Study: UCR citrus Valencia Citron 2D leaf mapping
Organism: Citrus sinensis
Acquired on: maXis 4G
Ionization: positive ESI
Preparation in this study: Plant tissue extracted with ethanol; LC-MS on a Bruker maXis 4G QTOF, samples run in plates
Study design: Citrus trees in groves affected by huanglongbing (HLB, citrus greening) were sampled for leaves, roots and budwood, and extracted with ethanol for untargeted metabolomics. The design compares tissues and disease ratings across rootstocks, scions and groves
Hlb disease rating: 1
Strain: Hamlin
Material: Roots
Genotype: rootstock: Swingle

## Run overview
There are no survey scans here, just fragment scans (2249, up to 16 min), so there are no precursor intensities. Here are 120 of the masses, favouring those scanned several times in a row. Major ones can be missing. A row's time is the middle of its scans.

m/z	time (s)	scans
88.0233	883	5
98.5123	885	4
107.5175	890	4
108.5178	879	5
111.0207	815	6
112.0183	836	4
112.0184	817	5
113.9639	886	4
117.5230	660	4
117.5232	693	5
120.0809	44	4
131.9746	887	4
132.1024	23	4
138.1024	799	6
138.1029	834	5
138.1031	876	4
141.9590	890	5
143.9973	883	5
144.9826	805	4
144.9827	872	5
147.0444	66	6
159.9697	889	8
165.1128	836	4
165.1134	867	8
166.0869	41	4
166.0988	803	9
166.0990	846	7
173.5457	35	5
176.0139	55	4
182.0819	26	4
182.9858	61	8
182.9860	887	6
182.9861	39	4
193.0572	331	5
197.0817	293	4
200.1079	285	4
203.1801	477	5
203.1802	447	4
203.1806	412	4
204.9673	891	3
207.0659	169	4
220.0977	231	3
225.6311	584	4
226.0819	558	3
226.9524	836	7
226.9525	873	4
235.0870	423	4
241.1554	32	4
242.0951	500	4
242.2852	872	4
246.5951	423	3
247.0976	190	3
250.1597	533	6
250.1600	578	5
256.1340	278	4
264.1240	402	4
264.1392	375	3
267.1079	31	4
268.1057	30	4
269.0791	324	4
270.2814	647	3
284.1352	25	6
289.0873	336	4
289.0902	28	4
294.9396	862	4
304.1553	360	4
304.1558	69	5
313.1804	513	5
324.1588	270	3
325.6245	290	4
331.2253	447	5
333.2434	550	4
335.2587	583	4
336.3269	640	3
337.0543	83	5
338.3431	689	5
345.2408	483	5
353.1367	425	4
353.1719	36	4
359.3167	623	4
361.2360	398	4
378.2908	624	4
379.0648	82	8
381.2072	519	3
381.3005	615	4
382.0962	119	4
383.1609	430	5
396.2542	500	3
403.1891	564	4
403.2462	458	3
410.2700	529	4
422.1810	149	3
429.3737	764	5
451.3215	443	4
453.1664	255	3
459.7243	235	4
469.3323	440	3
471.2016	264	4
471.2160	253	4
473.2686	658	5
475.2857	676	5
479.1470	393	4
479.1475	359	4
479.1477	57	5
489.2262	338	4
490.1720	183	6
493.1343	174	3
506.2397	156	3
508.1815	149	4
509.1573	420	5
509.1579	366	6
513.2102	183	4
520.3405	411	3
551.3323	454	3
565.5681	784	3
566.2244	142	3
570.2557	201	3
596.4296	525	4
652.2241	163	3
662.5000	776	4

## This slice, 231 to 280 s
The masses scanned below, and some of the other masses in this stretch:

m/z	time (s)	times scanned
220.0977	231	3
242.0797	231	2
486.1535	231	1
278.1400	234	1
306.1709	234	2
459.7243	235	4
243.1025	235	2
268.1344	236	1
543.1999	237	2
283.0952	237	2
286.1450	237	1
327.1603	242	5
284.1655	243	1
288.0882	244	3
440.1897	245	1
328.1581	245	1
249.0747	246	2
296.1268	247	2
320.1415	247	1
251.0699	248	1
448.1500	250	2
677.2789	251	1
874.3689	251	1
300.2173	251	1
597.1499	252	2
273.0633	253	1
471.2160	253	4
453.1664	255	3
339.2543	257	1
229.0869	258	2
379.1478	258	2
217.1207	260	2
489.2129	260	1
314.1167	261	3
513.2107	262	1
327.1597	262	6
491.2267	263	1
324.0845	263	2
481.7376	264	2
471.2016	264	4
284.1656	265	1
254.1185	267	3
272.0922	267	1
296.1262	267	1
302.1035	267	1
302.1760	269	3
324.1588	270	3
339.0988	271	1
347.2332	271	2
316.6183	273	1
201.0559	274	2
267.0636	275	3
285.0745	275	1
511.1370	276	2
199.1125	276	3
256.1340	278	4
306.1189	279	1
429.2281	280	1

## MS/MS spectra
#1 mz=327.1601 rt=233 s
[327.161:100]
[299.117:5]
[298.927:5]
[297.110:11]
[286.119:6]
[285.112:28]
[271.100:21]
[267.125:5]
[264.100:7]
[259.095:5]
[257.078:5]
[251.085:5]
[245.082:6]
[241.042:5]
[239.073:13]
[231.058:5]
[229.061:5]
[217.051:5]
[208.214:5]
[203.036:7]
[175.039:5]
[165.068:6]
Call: Ion C20H23O4+, likely [M+H]+ of C20H22O4; structure open.

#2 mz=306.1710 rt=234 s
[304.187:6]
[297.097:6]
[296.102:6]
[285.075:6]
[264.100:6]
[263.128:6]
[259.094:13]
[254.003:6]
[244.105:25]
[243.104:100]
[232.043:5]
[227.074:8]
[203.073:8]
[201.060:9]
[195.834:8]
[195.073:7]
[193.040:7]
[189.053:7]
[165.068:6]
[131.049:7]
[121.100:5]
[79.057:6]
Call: The ion is C17H24NO4+. This scan alone may not settle the call. (p = 0.95).
Annotated peaks: m/z 263.128 C15H19O4+ (loss of C2H5N); m/z 243.104 C15H15O3+; m/z 203.073 C12H11O3+; m/z 131.049 C9H7O+

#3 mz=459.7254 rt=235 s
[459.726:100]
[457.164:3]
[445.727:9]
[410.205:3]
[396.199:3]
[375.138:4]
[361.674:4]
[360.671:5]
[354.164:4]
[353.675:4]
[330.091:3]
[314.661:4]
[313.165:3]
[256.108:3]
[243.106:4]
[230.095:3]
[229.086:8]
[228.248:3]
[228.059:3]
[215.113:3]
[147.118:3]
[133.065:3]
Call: Small ions: 147.118 C11H15+.

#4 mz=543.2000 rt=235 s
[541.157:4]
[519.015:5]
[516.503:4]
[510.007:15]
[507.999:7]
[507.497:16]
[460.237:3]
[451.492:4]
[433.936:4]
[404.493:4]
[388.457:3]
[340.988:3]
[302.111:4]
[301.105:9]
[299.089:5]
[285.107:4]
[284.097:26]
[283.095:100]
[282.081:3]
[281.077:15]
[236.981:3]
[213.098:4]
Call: The ion is C30H32NaO8+. This scan alone may not settle the call. (p = 0.92).
Annotated peaks: m/z 301.105 C15H18NaO5+; m/z 299.089 C15H16NaO5+; m/z 283.095 C15H16NaO4+; m/z 213.098 C7H17O7+

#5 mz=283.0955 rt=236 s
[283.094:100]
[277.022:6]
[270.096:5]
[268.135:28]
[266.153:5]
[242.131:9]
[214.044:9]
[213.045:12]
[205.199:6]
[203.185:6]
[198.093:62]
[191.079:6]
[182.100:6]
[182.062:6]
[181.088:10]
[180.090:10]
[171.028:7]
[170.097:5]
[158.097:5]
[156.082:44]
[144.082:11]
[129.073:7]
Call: Ion formula probably C15H16NaO4+. This ion alone may not settle the call. Much of the strong signal is not assigned to this ion.

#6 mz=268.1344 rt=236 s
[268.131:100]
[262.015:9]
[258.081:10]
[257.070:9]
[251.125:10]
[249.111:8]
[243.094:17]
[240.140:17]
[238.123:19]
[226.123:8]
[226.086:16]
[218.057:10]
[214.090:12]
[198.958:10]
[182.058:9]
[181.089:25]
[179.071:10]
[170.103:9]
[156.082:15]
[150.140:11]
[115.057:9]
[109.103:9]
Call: Ranked ion formulas (unconfirmed): C17H18NO2+ 0.81. Top candidate: [M+H]+ of C17H17NO2. If C17H18NO2+: peaks explained: 240.140 C16H18NO+, 238.123 C16H16NO+, 226.123 C15H16NO+, 226.086 C14H12NO2+, 156.082 C11H10N+, 109.103 C8H13+. Losses from the precursor: CO to 240.140, C2H2O to 226.123.

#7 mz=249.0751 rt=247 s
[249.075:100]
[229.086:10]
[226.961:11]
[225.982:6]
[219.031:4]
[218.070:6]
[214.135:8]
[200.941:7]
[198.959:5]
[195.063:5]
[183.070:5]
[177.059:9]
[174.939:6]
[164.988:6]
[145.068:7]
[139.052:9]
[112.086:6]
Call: The ion is C11H14NaO5+. This ion alone may not settle the call.

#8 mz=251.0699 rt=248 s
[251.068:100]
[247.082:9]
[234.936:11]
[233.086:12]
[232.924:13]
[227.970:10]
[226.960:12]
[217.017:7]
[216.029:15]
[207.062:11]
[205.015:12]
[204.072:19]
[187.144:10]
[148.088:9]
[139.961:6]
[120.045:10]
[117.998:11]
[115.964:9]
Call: Ion formula probably C14H12NaO3+. This ion alone may not settle the call. Much of the strong signal is not assigned to this ion.

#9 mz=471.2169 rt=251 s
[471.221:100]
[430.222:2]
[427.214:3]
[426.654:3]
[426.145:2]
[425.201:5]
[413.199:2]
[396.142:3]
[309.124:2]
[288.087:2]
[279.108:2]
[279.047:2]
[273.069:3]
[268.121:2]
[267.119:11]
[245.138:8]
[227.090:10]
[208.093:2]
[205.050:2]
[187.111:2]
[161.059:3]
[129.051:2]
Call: Ion formula probably C21H36NaO10+. This scan alone may not settle the call. (p = 0.80).
Annotated peaks: m/z 471.221 C21H36NaO10+ (precursor); m/z 267.119 C12H20NaO5+; m/z 227.090 C9H16NaO5+; m/z 187.111 C11H16NaO+; m/z 161.059 C8H10NaO2+

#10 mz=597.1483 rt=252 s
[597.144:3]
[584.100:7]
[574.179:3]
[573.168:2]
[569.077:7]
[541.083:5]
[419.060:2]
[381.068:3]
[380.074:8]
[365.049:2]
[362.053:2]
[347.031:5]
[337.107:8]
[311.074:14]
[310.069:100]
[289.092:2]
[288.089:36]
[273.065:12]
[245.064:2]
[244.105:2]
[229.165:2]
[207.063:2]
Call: The ion is C30H26N2NaO10+. (p = 0.96).
Annotated peaks: m/z 597.144 C30H26N2NaO10+ (precursor); m/z 541.083 C26H18N2NaO10+ (loss of C4H8); m/z 288.089 C15H14NO5+

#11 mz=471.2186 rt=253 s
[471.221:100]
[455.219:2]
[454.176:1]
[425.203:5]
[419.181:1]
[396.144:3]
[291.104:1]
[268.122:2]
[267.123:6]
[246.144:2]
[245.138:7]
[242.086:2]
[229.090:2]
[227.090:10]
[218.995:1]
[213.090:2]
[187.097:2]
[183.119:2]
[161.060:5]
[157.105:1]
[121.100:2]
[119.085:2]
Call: Ion formula probably C21H36NaO10+. This scan alone may not settle the call. (p = 0.85).
Annotated peaks: m/z 471.221 C21H36NaO10+ (precursor); m/z 291.104 C10H20NaO8+; m/z 187.097 C9H15O4+; m/z 183.119 C14H15+; m/z 161.060 C10H9O2+

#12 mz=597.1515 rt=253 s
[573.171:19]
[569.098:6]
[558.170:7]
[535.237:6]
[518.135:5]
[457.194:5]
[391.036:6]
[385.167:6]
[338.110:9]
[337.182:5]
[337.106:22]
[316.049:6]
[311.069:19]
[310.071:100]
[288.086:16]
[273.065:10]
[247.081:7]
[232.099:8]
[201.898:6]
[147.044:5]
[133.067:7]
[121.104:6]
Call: The ion is C30H26N2NaO10+. This scan alone may not settle the call. (p = 0.94).
Annotated peaks: m/z 232.099 C13H14NO3+; m/z 147.044 C9H7O2+

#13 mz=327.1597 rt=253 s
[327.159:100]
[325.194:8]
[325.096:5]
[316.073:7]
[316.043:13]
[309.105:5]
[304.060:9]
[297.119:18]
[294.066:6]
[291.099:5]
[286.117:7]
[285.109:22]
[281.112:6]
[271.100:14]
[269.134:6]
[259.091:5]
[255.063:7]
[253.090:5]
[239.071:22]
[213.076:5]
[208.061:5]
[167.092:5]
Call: Ion formula probably C20H23O4+.

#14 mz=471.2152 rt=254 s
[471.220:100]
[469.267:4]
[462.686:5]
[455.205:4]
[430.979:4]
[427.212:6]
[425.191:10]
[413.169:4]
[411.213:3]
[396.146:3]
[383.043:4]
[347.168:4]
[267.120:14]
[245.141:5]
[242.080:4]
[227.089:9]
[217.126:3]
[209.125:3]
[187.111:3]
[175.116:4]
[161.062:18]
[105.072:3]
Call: Ion formula probably C21H36NaO10+. This scan alone may not settle the call.

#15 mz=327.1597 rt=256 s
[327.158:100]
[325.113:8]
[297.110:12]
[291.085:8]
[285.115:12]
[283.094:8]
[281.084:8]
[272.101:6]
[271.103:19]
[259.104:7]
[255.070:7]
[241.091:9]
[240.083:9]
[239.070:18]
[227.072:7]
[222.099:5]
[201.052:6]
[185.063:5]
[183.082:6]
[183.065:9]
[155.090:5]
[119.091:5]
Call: Ion formula probably C20H23O4+.

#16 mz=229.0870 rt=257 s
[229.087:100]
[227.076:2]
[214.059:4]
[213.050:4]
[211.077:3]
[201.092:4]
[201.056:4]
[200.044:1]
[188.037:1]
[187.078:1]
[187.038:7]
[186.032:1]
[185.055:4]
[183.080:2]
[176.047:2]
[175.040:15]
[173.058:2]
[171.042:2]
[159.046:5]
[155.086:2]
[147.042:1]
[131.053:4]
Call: The ion is C14H13O3+.

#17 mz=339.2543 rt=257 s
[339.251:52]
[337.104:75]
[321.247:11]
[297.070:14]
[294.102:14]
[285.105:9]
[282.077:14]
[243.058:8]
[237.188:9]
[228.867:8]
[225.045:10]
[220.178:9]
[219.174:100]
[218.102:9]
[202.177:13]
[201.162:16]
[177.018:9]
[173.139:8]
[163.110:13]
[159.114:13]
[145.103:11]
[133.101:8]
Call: Losses from the precursor: H2O to 321.247.

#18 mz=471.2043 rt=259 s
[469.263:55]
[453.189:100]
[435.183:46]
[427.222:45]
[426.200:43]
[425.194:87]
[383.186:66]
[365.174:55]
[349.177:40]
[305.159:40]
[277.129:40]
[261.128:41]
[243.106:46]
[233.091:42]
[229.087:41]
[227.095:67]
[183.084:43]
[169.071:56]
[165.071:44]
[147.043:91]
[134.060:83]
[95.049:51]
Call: Ion formula probably C26H31O8+. This scan alone may not settle the call.

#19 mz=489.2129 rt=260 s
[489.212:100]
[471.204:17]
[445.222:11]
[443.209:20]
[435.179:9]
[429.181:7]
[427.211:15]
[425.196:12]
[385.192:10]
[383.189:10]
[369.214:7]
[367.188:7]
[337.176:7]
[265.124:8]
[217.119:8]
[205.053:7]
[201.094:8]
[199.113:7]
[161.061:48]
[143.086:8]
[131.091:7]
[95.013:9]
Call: Ion C26H33O9+, likely [M+H]+ of C26H32O9; structure open. (p = 0.97).
Possible structures for C26H32O9 [M+H]+ (probability): isolimonoic acid, CC1(C)OCC2(C(O)CC(=O)O)C1CC(=O)C1(C)C2CCC2(C)C(c3ccoc3)OC(=O)C3OC321: 7%; CC1(C)OC(CC(=O)O)C2(CO)C1CC(=O)C1(C)C2CCC2(C)C(c3ccoc3)OC(=O)C3OC321: 3%; CC1(C)OC(=O)CC(O)C2(C)C1CC(=O)C1(C)C2C(O)CC2(C)C(c3ccoc3)OC(=O)C3OC321: 3%; none of these: 87%
Annotated peaks: m/z 489.212 C26H33O9+ (precursor); m/z 471.204 C26H31O8+ (loss of H2O); m/z 445.222 C25H33O7+ (loss of CO2); m/z 443.209 C25H31O7+ (loss of CH2O2); m/z 435.179 C26H27O6+ (loss of 3 H2O); m/z 427.211 C25H31O6+ (loss of CH2O3); m/z 425.196 C25H29O6+ (loss of CH2O2 + H2O); m/z 383.189 C23H27O5+; m/z 265.124 C18H17O2+; m/z 199.113 C14H15O+; m/z 161.061 C10H9O2+; m/z 143.086 C11H11+; m/z 95.013 C5H3O2+

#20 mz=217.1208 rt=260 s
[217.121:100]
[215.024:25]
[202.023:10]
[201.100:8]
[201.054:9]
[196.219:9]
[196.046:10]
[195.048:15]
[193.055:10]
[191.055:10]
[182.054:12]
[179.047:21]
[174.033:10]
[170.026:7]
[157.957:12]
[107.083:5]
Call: Ion formula probably C12H18NaO2+. This ion alone may not settle the call.

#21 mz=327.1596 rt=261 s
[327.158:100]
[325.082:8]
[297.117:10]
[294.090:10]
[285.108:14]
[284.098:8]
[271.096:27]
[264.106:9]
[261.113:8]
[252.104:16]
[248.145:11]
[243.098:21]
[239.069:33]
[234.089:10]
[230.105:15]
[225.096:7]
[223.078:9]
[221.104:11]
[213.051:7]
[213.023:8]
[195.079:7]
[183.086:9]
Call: Ion formula probably C20H23O4+.

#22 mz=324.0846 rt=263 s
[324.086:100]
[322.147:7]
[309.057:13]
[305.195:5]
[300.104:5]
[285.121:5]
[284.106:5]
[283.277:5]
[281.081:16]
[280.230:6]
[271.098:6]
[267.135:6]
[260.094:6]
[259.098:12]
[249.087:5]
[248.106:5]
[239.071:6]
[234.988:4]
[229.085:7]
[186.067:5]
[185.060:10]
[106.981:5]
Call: The ion is C16H15NNaO5+. This ion alone may not settle the call.

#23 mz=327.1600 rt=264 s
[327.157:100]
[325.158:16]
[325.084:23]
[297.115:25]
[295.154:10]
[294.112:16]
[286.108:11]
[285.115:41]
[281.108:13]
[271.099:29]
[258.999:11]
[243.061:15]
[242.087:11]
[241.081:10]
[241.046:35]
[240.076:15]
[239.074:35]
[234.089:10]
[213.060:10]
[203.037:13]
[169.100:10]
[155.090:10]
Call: Ion formula probably C20H23O4+. Much of the strong signal is not assigned to this ion.

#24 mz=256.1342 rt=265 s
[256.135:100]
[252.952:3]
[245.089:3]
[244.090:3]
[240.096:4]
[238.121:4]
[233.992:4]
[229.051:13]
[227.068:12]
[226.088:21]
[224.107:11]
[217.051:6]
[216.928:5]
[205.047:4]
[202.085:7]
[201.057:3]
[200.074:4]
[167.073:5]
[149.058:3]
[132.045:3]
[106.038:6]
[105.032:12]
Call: Ion formula probably C16H18NO2+.

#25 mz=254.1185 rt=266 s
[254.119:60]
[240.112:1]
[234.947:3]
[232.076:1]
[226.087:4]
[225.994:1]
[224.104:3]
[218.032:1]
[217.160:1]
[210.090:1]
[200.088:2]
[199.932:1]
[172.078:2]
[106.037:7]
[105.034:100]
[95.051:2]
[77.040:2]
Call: The ion is C16H16NO2+. This scan alone may not settle the call. (p = 0.97).
Annotated peaks: m/z 254.119 C16H16NO2+ (precursor); m/z 105.034 C7H5O+

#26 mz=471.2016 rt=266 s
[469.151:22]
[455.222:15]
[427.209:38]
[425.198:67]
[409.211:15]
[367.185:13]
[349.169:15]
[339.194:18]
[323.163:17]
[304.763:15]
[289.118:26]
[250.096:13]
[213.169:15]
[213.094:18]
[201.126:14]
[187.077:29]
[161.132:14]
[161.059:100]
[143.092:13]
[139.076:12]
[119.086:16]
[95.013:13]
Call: Losses from the precursor: CH2O2 to 425.198. Small ions: 143.092 C5H11N4O+, 119.086 C9H11+.

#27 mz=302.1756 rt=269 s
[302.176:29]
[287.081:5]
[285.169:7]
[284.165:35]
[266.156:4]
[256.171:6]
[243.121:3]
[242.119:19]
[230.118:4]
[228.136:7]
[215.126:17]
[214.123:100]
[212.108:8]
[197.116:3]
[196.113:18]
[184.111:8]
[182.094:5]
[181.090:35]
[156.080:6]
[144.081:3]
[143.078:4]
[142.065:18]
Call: The ion is C18H24NO3+. (p = 1.00). Class: Indoles and derivatives.
Annotated peaks: m/z 302.176 C18H24NO3+ (precursor); m/z 284.165 C18H22NO2+ (loss of H2O); m/z 256.171 C17H22NO+ (loss of CH2O2); m/z 242.119 C15H16NO2+ (loss of C3H8O); m/z 230.118 C14H16NO2+ (loss of C4H8O); m/z 214.123 C14H16NO+ (loss of C4H8O2); m/z 212.108 C14H14NO+ (loss of C4H10O2); m/z 196.113 C14H14N+; m/z 184.111 C13H14N+; m/z 156.080 C11H10N+; m/z 142.065 C10H8N+

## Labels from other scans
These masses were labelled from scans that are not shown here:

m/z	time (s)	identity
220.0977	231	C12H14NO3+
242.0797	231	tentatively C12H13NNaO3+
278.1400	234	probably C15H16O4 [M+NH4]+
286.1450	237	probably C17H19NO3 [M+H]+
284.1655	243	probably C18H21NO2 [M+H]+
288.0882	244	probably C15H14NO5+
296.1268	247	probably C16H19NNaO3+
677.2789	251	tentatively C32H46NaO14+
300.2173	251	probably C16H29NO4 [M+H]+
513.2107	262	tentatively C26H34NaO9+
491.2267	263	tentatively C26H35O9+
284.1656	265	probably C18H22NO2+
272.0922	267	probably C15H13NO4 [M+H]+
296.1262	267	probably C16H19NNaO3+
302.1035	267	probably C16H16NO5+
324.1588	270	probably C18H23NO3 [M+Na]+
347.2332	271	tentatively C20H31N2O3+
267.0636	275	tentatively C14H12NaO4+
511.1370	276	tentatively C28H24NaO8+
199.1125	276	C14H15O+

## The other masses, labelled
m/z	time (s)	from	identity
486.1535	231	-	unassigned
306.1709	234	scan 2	probably C17H24NO4+
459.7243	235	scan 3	unassigned
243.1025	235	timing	probably [M+H-H2O]+ of the molecule that gives 278.1400 (C15H16O4)
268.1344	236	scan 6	unassigned
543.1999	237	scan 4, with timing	probably [2M+Na]+ of the molecule that gives 278.1400 (C15H16O4)
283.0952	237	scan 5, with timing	probably [M+Na]+ of the molecule that gives 278.1400 (C15H16O4)
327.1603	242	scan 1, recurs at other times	probably C20H22O4 [M+H]+ (perhaps background, or a peak's tail)
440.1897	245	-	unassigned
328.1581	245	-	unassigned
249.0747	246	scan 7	probably C11H14NaO5+
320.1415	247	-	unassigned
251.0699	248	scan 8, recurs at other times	tentatively C14H12NaO3+ (the spectrum may be mixed) (perhaps background, or a peak's tail)
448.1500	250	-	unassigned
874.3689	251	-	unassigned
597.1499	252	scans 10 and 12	C30H26N2NaO10+
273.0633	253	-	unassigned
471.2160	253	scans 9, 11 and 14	tentatively C21H36NaO10+
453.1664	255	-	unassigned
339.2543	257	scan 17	unassigned
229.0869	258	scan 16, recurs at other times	probably C14H13O3+ (perhaps background, or a peak's tail)
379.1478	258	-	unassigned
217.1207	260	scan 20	tentatively C12H18NaO2+
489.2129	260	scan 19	probably C26H32O9 [M+H]+
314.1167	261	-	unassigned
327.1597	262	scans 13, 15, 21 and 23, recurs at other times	tentatively C20H23O4+ (perhaps background, or a peak's tail)
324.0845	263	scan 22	probably C16H15NNaO5+
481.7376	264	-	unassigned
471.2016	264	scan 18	tentatively C26H31O8+
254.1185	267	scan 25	probably C16H16NO2+
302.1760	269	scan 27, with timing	probably [M+H]+ of the molecule that gives 324.1588 (C18H23NO3)
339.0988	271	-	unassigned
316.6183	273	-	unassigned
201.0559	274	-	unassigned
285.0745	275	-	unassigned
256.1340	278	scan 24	tentatively C16H18NO2+
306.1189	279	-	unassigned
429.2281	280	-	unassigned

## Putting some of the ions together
- At 234 s, 4 masses probably come from one molecule, C15H16O4: 278.1400 [M+NH4]+, 283.0952 [M+Na]+, 243.1025 [M+H-H2O]+ and 543.1999 [2M+Na]+.
- At 270 s, 2 masses probably come from one molecule, C18H23NO3: 324.1588 [M+Na]+ and 302.1760 [M+H]+.